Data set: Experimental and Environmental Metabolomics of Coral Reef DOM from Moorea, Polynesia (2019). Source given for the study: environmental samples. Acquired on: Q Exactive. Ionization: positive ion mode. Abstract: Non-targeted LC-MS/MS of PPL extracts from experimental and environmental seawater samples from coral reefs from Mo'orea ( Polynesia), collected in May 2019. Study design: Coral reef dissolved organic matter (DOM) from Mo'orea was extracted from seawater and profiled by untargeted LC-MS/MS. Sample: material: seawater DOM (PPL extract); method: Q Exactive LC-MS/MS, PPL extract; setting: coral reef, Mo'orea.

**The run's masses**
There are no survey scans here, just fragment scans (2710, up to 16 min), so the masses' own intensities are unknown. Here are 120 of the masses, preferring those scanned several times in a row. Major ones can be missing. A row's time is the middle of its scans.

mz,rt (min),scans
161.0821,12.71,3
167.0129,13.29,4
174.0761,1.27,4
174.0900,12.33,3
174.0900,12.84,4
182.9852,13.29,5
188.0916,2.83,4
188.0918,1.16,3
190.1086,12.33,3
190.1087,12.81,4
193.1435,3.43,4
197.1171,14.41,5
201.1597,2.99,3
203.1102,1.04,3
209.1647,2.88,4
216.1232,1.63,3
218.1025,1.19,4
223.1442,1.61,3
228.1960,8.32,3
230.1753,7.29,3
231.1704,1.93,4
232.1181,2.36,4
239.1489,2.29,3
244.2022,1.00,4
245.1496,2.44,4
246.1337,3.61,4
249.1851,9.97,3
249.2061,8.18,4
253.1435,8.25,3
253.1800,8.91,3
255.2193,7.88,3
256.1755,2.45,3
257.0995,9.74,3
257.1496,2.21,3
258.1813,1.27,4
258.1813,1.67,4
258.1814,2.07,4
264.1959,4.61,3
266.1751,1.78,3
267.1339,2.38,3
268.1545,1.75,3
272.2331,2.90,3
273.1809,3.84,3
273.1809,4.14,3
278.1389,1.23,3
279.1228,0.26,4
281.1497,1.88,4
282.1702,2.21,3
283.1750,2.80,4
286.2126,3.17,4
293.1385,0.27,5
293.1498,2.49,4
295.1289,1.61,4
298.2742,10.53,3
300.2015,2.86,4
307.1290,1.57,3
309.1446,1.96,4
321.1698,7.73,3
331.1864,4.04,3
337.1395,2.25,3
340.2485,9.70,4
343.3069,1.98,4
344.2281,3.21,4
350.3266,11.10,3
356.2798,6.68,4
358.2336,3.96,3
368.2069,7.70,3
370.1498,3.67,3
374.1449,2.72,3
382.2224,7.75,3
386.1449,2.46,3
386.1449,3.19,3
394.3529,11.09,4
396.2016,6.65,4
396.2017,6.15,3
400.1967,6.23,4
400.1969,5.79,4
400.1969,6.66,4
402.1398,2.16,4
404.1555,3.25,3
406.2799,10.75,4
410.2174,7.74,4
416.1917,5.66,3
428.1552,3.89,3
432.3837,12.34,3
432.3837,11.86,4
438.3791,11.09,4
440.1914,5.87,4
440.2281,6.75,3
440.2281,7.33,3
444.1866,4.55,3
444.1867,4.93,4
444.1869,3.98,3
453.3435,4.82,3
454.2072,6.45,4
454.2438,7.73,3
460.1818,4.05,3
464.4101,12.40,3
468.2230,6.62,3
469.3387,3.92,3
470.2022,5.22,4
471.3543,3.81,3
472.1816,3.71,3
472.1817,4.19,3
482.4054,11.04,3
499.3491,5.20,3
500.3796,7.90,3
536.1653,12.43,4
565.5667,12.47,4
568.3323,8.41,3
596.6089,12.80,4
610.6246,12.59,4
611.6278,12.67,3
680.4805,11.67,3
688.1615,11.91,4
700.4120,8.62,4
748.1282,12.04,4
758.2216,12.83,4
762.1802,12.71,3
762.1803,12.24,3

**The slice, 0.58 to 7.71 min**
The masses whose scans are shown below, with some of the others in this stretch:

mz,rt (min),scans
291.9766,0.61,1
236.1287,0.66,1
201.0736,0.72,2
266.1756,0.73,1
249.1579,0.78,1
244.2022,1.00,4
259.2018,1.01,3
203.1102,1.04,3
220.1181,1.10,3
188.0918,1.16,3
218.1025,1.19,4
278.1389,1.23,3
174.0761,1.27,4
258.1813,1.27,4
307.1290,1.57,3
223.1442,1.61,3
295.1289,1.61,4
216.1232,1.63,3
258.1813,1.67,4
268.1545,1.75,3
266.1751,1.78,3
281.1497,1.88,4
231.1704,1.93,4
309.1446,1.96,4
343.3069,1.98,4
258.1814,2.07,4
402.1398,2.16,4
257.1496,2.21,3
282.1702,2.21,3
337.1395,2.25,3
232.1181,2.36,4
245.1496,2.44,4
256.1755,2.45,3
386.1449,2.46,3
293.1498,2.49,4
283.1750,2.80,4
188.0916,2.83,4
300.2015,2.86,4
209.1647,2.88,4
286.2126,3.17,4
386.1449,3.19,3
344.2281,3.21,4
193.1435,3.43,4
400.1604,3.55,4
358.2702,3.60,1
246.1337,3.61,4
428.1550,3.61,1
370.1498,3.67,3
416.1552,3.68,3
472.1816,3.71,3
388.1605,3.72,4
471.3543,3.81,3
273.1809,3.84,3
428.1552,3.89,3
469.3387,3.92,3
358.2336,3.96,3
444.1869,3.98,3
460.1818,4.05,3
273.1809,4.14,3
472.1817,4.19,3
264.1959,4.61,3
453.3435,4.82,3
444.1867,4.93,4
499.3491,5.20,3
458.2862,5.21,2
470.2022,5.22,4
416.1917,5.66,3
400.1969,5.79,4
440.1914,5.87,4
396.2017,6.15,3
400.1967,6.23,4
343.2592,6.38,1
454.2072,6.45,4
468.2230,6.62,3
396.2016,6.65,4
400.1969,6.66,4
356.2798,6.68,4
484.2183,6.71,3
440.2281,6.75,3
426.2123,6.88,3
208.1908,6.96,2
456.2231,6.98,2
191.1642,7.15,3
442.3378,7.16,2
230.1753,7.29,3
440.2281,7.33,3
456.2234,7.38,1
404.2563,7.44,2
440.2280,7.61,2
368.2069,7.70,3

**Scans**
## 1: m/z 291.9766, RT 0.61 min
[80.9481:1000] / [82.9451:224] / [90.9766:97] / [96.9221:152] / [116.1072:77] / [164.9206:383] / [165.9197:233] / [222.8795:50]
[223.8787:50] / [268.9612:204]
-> Likely inorganic or metal-containing ion. Estimated probability 0.80.

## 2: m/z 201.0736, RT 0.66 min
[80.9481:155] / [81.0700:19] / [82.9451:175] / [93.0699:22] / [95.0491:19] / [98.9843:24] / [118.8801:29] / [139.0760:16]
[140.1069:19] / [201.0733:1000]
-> Tentative composition C7H14NaO5+. This spectrum alone may not be enough to confirm it.

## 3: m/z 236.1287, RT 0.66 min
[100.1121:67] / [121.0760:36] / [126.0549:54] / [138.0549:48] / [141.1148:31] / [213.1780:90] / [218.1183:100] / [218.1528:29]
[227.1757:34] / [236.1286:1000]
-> Tentative composition C13H18NO3+. Estimated probability 0.82.
Fragment ions:
  236.1286 C13H18NO3+ precursor
  218.1183 C13H16NO2+ loss of H2O
  138.0549 C7H8NO2+ loss of C6H10O
  126.0549 C6H8NO2+
  100.1121 C6H14N+

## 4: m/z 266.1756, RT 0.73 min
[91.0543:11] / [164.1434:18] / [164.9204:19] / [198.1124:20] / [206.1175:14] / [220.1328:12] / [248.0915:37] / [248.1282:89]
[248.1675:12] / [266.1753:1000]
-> The ion is C15H24NO3+. A better scan would help confirm this.

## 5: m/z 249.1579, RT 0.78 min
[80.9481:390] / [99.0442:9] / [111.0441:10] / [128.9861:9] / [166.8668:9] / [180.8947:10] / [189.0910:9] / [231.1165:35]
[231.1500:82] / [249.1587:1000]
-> Tentative composition C12H22N2NaO2+. Another ion of the same compound would help confirm this.

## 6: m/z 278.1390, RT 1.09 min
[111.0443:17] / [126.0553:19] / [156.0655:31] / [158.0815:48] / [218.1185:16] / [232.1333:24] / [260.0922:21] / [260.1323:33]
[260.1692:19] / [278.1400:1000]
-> The ion is C15H20NO4+. Estimated probability 1.00.
Fragment ions:
  278.1400 C15H20NO4+ precursor
  232.1333 C14H18NO2+ loss of CH2O2
  218.1185 C13H16NO2+ loss of C2H4O2
  158.0815 C7H12NO3+
  156.0655 C7H10NO3+
  126.0553 C6H8NO2+
  111.0443 C6H7O2+

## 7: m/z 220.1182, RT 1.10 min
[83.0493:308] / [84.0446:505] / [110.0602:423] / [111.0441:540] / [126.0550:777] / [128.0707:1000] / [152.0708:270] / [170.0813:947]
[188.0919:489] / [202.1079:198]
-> Ion C9H18NO5+, likely [M+H]+ of C9H17NO5; structure open. Estimated probability 0.99. Likely class: Organooxygen compounds.
Fragment ions:
  202.1079 C9H16NO4+ loss of H2O
  188.0919 C8H14NO4+ loss of CH4O
  170.0813 C8H12NO3+
  152.0708 C8H10NO2+
  128.0707 C6H10NO2+ loss of C3H8O3
  126.0550 C6H8NO2+
  111.0441 C6H7O2+
  110.0602 C6H8NO+
  84.0446 C4H6NO+
  83.0493 C5H7O+

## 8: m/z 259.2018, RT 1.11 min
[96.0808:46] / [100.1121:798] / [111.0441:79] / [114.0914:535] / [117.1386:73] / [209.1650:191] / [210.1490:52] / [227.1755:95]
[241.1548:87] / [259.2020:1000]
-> Ion C13H27N2O3+, likely [M+H]+ of C13H26N2O3; structure open. Estimated probability 0.96. Likely class: Fatty Acyls.
Fragment ions:
  259.2020 C13H27N2O3+ precursor
  227.1755 C12H23N2O2+ loss of CH4O
  210.1490 C12H20NO2+
  209.1650 C12H21N2O+
  117.1386 C6H17N2+
  114.0914 C6H12NO+
  111.0441 C6H7O2+
  100.1121 C6H14N+
  96.0808 C6H10N+

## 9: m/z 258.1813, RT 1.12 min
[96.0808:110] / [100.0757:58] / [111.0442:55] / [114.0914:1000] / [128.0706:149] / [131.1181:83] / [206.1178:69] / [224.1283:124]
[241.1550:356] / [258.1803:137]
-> Ion C12H24N3O3+, likely [M+H]+ of C12H23N3O3; structure open. Estimated probability 0.97. Likely class: Fatty Acyls.
Fragment ions:
  258.1803 C12H24N3O3+ precursor
  241.1550 C12H21N2O3+ loss of NH3
  131.1181 C6H15N2O+
  128.0706 C6H10NO2+
  114.0914 C6H12NO+
  111.0442 C6H7O2+
  100.0757 C5H10NO+
  96.0808 C6H10N+
Ranked candidates for C12H23N3O3 [M+H]+:
  0.18 NC(=O)CCCCCNC(=O)CCCCC(N)=O (in silico)
  0.82 other

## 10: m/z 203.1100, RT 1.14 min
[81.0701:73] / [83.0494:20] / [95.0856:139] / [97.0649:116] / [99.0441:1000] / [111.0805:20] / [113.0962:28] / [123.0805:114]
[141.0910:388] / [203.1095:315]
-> Tentative composition C10H19O2S+. Estimated probability 0.82.
Fragment ions:
  203.1095 C10H19O2S+ precursor
  141.0910 C8H13O2+ loss of C2H6S
  123.0805 C8H11O+
  99.0441 C5H7O2+
  97.0649 C6H9O+
  95.0856 C7H11+
  81.0701 C6H9+

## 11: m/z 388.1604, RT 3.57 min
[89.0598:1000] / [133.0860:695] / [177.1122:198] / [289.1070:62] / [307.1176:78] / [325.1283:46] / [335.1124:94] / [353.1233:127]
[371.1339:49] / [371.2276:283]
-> Ion C17H26NO9+, likely [M+NH4]+ of C17H22O9; structure open. Estimated probability 0.85.
Fragment ions:
  371.1339 C17H23O9+ loss of NH3
  353.1233 C17H21O8+ loss of H2O + NH3
  335.1124 C17H19O7+ loss of 2 H2O + NH3
  325.1283 C16H21O7+ loss of CH5NO2
  307.1176 C16H19O6+
  289.1070 C16H17O5+
  177.1122 C8H17O4+
  133.0860 C6H13O3+
  89.0598 C4H9O2+

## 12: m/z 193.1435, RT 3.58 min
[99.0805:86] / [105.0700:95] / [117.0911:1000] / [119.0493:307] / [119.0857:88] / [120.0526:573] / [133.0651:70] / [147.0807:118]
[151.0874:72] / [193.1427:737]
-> Ion C9H21O4+, likely [M+H]+ of C9H20O4; structure open. Estimated probability 0.91. Likely class: Organooxygen compounds. A better scan would help confirm this.
Fragment ions:
  193.1427 C9H21O4+ precursor
  117.0911 C6H13O2+ loss of C3H8O2
  105.0700 C8H9+
  99.0805 C6H11O+
Ranked candidates for C9H20O4 [M+H]+:
  0.06 3-[3-(3-hydroxypropoxy)propoxy]propan-1-ol, OCCCOCCCOCCCO
  0.06 1-[2-(2-hydroxypropoxy)propoxy]propan-2-ol, CC(O)COCC(C)OCC(C)O
  0.04 2-[2-(2-hydroxypropoxy)propoxy]propan-1-ol, CC(O)COC(C)COC(C)CO
  0.03 2-[1-(2-hydroxypropoxy)propan-2-yloxy]propan-1-ol, CC(O)COCC(C)OC(C)CO
  0.81 other

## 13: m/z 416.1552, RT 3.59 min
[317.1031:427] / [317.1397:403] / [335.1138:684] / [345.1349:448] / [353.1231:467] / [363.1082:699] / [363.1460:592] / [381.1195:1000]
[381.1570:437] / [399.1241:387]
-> Ion C18H26NO10+, likely [M+NH4]+ of C18H22O10; structure open. Estimated probability 0.99.
Fragment ions:
  363.1082 C18H19O8+ loss of 2 H2O + NH3
  353.1231 C17H21O8+ loss of CH5NO2
  317.1031 C17H17O6+

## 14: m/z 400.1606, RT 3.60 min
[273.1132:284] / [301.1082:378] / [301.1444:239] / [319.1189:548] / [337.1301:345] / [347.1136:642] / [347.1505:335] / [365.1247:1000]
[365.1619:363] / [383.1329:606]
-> Ion C18H26NO9+, likely [M+NH4]+ of C18H22O9; structure open. Estimated probability 0.98.
Fragment ions:
  383.1329 C18H23O9+ loss of NH3
  347.1136 C18H19O7+ loss of 2 H2O + NH3
  301.1082 C17H17O5+
  273.1132 C16H17O4+

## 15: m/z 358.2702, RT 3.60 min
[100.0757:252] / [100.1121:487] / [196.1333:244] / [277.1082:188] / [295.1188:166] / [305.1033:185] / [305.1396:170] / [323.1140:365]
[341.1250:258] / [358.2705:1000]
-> The ion is C18H36N3O4+. A better scan would help confirm this.

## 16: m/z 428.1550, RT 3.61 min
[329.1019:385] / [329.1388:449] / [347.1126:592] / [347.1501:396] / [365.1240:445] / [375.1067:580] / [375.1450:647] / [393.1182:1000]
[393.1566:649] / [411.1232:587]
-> Ion C19H26NO10+, likely [M+NH4]+ of C19H22O10; structure open. Estimated probability 0.89.
Fragment ions:
  393.1182 C19H21O9+ loss of H2O + NH3
  375.1067 C19H19O8+ loss of 2 H2O + NH3
  365.1240 C18H21O8+ loss of CH5NO2
  347.1126 C18H19O7+
  329.1019 C18H17O6+

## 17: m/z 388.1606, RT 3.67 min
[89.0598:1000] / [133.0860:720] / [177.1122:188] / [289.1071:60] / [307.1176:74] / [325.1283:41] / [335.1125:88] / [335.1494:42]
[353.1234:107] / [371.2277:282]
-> Ion C17H26NO9+, likely [M+NH4]+ of C17H22O9; structure open. Estimated probability 0.86.
Fragment ions:
  353.1234 C17H21O8+ loss of H2O + NH3
  335.1125 C17H19O7+ loss of 2 H2O + NH3
  325.1283 C16H21O7+ loss of CH5NO2
  307.1176 C16H19O6+
  289.1071 C16H17O5+
  177.1122 C8H17O4+
  133.0860 C6H13O3+
  89.0598 C4H9O2+

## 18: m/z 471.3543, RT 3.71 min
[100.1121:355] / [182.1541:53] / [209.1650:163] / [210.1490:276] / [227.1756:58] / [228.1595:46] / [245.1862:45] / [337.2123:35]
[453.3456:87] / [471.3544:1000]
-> Tentatively NCCCCCCNC(=O)CCCCC(=O)NCCCCCCNC(=O)CCCCC(=O)O or a related isomer (C24H46N4O5, [M+H]+). Estimated probability 0.52.
Fragment ions:
  471.3544 C24H47N4O5+ precursor
  245.1862 C12H25N2O3+
  228.1595 C12H22NO3+
  227.1756 C12H23N2O2+
  210.1490 C12H20NO2+
  209.1650 C12H21N2O+
  182.1541 C11H20NO+
  100.1121 C6H14N+
Ranked candidates for C24H46N4O5 [M+H]+:
  0.39 NCCCCCCNC(=O)CCCCC(=O)NCCCCCCNC(=O)CCCCC(=O)O
  0.61 other

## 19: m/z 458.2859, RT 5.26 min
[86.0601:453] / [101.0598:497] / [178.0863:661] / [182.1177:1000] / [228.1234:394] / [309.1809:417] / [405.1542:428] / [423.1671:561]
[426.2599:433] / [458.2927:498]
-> Tentative composition C22H40N3O7+. Estimated probability 0.56.
Fragment ions:
  426.2599 C21H36N3O6+ loss of CH4O
  309.1809 C16H25N2O4+
  228.1234 C11H18NO4+
  182.1177 C10H16NO2+
  178.0863 C10H12NO2+
  101.0598 C5H9O2+
  86.0601 C4H8NO+

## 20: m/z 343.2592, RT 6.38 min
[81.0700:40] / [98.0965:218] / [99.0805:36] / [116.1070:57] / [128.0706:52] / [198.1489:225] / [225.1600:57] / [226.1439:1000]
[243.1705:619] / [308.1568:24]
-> Tentative composition C18H35N2O4+. Estimated probability 0.85.
Fragment ions:
  243.1705 C12H23N2O3+
  226.1439 C12H20NO3+
  225.1600 C12H21N2O2+
  198.1489 C11H20NO2+
  128.0706 C6H10NO2+
  116.1070 C6H14NO+
  98.0965 C6H12N+

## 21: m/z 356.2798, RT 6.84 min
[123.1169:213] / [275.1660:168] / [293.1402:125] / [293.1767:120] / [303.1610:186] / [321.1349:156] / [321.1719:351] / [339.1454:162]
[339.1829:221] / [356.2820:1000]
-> Small ions: 123.1169 C9H15+.

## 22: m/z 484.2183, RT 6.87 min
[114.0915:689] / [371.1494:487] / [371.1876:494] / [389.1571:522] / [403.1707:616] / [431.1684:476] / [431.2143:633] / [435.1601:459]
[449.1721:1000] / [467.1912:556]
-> The ion is C23H34NO10+. A better scan would help confirm this. Estimated probability 0.98.
Fragment ions:
  467.1912 C23H31O10+ loss of NH3
  431.2143 C20H33NO9+•
  371.1494 C21H23O6+

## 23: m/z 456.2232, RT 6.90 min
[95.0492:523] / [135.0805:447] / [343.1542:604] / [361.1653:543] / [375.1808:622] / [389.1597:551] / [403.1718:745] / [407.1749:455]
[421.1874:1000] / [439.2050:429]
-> Ion C22H34NO9+, likely [M+NH4]+ of C22H30O9; structure open. Estimated probability 0.90.
Fragment ions:
  389.1597 C21H25O7+
  375.1808 C21H27O6+
  361.1653 C20H25O6+
  343.1542 C20H23O5+
  135.0805 C9H11O+
  95.0492 C6H7O+

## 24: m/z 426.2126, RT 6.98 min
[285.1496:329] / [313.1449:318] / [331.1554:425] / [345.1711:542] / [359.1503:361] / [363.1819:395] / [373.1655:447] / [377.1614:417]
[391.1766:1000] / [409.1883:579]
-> Ion C21H32NO8+, likely [M+NH4]+ of C21H28O8; structure open.

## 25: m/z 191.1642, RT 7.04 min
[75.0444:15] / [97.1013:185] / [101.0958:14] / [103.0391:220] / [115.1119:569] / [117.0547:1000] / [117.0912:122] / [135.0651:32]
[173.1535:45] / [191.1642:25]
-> Tentative composition C10H23O3+.

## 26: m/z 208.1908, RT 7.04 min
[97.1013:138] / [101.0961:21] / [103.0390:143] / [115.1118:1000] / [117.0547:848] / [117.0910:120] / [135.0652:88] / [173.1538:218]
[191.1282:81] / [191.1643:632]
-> Ion C10H26NO3+, likely [M+NH4]+ of C10H22O3; structure open. Estimated probability 0.80. Likely class: Organooxygen compounds.
Fragment ions:
  191.1643 C10H23O3+ loss of NH3
  173.1538 C10H21O2+ loss of H2O + NH3
  115.1118 C7H15O+
  97.1013 C7H13+
Ranked candidates for C10H22O3 [M+NH4]+:
  0.17 1-(1-butoxypropan-2-yloxy)propan-2-ol, CCCCOCC(C)OCC(C)O
  0.83 other

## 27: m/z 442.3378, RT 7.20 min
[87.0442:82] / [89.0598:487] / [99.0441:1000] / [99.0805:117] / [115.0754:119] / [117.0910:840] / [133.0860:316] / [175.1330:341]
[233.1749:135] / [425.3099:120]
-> Tentatively PPG (7), CC(O)COC(C)COC(C)COC(C)COC(C)COC(C)COC(C)CO or a related isomer (C21H44O8, [M+NH4]+). Estimated probability 0.57.
Fragment ions:
  425.3099 C21H45O8+ loss of NH3
  233.1749 C12H25O4+
  175.1330 C9H19O3+
  133.0860 C6H13O3+
  117.0910 C6H13O2+
  115.0754 C6H11O2+
  99.0805 C6H11O+
  99.0441 C5H7O2+
  89.0598 C4H9O2+
  87.0442 C4H7O2+
Ranked candidates for C21H44O8 [M+NH4]+:
  0.08 PPG (7), CC(O)COC(C)COC(C)COC(C)COC(C)COC(C)COC(C)CO
  0.03 OCCCOCCCOCCCOCCCOCCCOCCCOCCCO
  0.89 other

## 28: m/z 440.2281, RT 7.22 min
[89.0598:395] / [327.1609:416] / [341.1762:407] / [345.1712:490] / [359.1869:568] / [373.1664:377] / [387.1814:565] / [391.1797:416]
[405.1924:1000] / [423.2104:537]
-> Ion C22H34NO8+, likely [M+NH4]+ of C22H30O8; structure open.

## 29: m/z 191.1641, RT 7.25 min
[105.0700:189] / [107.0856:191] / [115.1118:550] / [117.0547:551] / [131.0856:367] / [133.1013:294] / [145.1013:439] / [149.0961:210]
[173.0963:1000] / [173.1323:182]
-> Tentative composition C10H23O3+. A better scan would help confirm this.

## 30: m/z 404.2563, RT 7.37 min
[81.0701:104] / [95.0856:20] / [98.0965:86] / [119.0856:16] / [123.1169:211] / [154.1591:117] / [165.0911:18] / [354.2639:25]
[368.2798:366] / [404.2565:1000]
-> Losses from the precursor: HCl to 368.2798. Small ions: 154.1591 C10H20N+, 123.1169 C9H15+, 98.0965 C6H12N+, 95.0856 C7H11+, 81.0701 C6H9+.

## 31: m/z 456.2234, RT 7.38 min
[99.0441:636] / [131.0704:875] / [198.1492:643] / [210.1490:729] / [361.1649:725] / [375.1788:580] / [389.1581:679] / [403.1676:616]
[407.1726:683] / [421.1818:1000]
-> The ion is C22H34NO9+. Estimated probability 1.00.
Fragment ions:
  361.1649 C20H25O6+
  210.1490 C12H20NO2+
  198.1492 C11H20NO2+
  131.0704 C6H11O3+
  99.0441 C5H7O2+

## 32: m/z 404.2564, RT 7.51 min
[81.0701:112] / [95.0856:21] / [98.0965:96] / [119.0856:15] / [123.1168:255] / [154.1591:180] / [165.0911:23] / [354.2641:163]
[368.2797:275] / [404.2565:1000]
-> Losses from the precursor: HCl to 368.2797. Small ions: 165.0911 C10H13O2+, 154.1591 C10H20N+, 123.1168 C9H15+, 119.0856 C9H11+, 98.0965 C6H12N+, 95.0856 C7H11+, 81.0701 C6H9+.

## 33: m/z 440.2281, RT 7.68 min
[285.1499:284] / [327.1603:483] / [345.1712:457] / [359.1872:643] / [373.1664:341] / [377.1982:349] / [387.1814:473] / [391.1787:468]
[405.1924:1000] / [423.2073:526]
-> Ion C22H34NO8+, likely [M+NH4]+ of C22H30O8; structure open.

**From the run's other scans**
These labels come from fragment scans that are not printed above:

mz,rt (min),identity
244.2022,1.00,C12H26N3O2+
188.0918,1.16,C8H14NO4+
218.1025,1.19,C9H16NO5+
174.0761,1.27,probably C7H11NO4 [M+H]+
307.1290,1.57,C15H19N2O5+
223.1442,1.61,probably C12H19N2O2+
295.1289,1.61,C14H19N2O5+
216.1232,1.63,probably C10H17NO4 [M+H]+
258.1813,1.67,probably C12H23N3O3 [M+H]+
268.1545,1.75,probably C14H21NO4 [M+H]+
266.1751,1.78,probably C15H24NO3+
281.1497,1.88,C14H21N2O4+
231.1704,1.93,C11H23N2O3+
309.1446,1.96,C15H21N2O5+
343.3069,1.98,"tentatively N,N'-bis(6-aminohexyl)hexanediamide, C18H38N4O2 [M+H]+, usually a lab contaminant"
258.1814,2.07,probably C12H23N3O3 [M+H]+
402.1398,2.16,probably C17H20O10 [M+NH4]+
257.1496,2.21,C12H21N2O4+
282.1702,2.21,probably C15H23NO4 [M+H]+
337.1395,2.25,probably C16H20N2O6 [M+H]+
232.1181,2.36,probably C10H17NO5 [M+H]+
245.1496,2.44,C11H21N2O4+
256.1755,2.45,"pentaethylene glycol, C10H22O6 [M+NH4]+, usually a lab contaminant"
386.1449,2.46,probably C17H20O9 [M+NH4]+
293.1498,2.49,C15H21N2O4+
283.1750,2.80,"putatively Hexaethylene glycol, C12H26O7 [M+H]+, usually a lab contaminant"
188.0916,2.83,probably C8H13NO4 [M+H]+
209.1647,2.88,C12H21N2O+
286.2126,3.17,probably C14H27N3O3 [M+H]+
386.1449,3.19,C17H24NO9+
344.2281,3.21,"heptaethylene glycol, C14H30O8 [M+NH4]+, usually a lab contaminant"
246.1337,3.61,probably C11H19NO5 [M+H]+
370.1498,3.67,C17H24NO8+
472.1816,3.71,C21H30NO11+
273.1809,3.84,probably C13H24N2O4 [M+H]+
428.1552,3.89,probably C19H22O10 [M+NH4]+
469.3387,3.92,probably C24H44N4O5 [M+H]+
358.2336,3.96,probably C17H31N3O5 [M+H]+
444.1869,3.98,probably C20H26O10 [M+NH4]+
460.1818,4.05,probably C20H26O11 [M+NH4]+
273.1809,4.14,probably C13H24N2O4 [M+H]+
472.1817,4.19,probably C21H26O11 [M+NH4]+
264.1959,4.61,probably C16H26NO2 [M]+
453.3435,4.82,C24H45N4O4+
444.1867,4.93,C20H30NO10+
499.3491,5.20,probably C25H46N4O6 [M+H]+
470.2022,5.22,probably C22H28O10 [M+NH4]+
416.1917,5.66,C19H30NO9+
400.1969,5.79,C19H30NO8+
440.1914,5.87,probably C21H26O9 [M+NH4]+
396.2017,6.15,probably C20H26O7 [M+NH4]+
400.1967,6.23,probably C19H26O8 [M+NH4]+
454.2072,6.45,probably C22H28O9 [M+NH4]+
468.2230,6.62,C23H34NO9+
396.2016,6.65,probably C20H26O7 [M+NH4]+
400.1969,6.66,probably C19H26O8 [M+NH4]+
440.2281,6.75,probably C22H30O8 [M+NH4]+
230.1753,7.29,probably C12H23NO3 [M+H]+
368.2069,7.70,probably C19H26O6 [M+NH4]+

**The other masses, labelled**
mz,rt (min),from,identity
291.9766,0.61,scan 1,probably an inorganic or metal-containing ion
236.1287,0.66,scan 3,tentatively C13H18NO3+
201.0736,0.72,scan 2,tentatively C7H14NaO5+
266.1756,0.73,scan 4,probably C15H24NO3+
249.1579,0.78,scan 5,tentatively C12H22N2NaO2+
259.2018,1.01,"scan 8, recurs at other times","probably C13H26N2O3 [M+H]+ (perhaps background, or a peak's tail)"
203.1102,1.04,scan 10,tentatively C10H19O2S+
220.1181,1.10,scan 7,probably C9H17NO5 [M+H]+
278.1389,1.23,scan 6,C15H20NO4+
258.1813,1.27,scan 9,probably C12H23N3O3 [M+H]+
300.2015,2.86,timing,"probably [M+NH4]+ of the molecule that gives 283.1750 (putatively Hexaethylene glycol), usually a lab contaminant"
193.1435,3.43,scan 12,probably C9H20O4 [M+H]+
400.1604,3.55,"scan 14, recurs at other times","probably C18H22O9 [M+NH4]+ (perhaps background, or a peak's tail)"
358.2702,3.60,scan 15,probably C18H36N3O4+
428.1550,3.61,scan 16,probably C19H22O10 [M+NH4]+
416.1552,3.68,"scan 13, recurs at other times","probably C18H22O10 [M+NH4]+ (perhaps background, or a peak's tail)"
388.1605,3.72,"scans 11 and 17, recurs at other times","probably C17H22O9 [M+NH4]+ (perhaps background, or a peak's tail)"
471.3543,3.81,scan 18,"tentatively NCCCCCCNC(=O)CCCCC(=O)NCCCCCCNC(=O)CCCCC(=O)O or an isomer, C24H46N4O5 [M+H]+, usually a lab contaminant"
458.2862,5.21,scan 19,tentatively C22H40N3O7+
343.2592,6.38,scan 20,tentatively C18H35N2O4+
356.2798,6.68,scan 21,unknown
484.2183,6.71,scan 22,probably C23H34NO10+
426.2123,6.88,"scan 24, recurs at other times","probably C21H28O8 [M+NH4]+ (perhaps background, or a peak's tail)"
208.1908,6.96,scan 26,probably C10H22O3 [M+NH4]+
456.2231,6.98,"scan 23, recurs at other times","probably C22H30O9 [M+NH4]+ (perhaps background, or a peak's tail)"
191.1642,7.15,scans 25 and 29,tentatively C10H23O3+
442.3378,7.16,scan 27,"tentatively PPG (7) or an isomer, C21H44O8 [M+NH4]+, usually a lab contaminant"
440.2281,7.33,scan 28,probably C22H30O8 [M+NH4]+
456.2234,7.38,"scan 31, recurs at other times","C22H34NO9+ (perhaps background, or a peak's tail)"
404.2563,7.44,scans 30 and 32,unknown
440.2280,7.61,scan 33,probably C22H30O8 [M+NH4]+

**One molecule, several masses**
- At 2.80 min, 2 masses probably come from one molecule, putatively Hexaethylene glycol (C12H26O7), usually a lab contaminant: 283.1750 [M+H]+ and 300.2015 [M+NH4]+.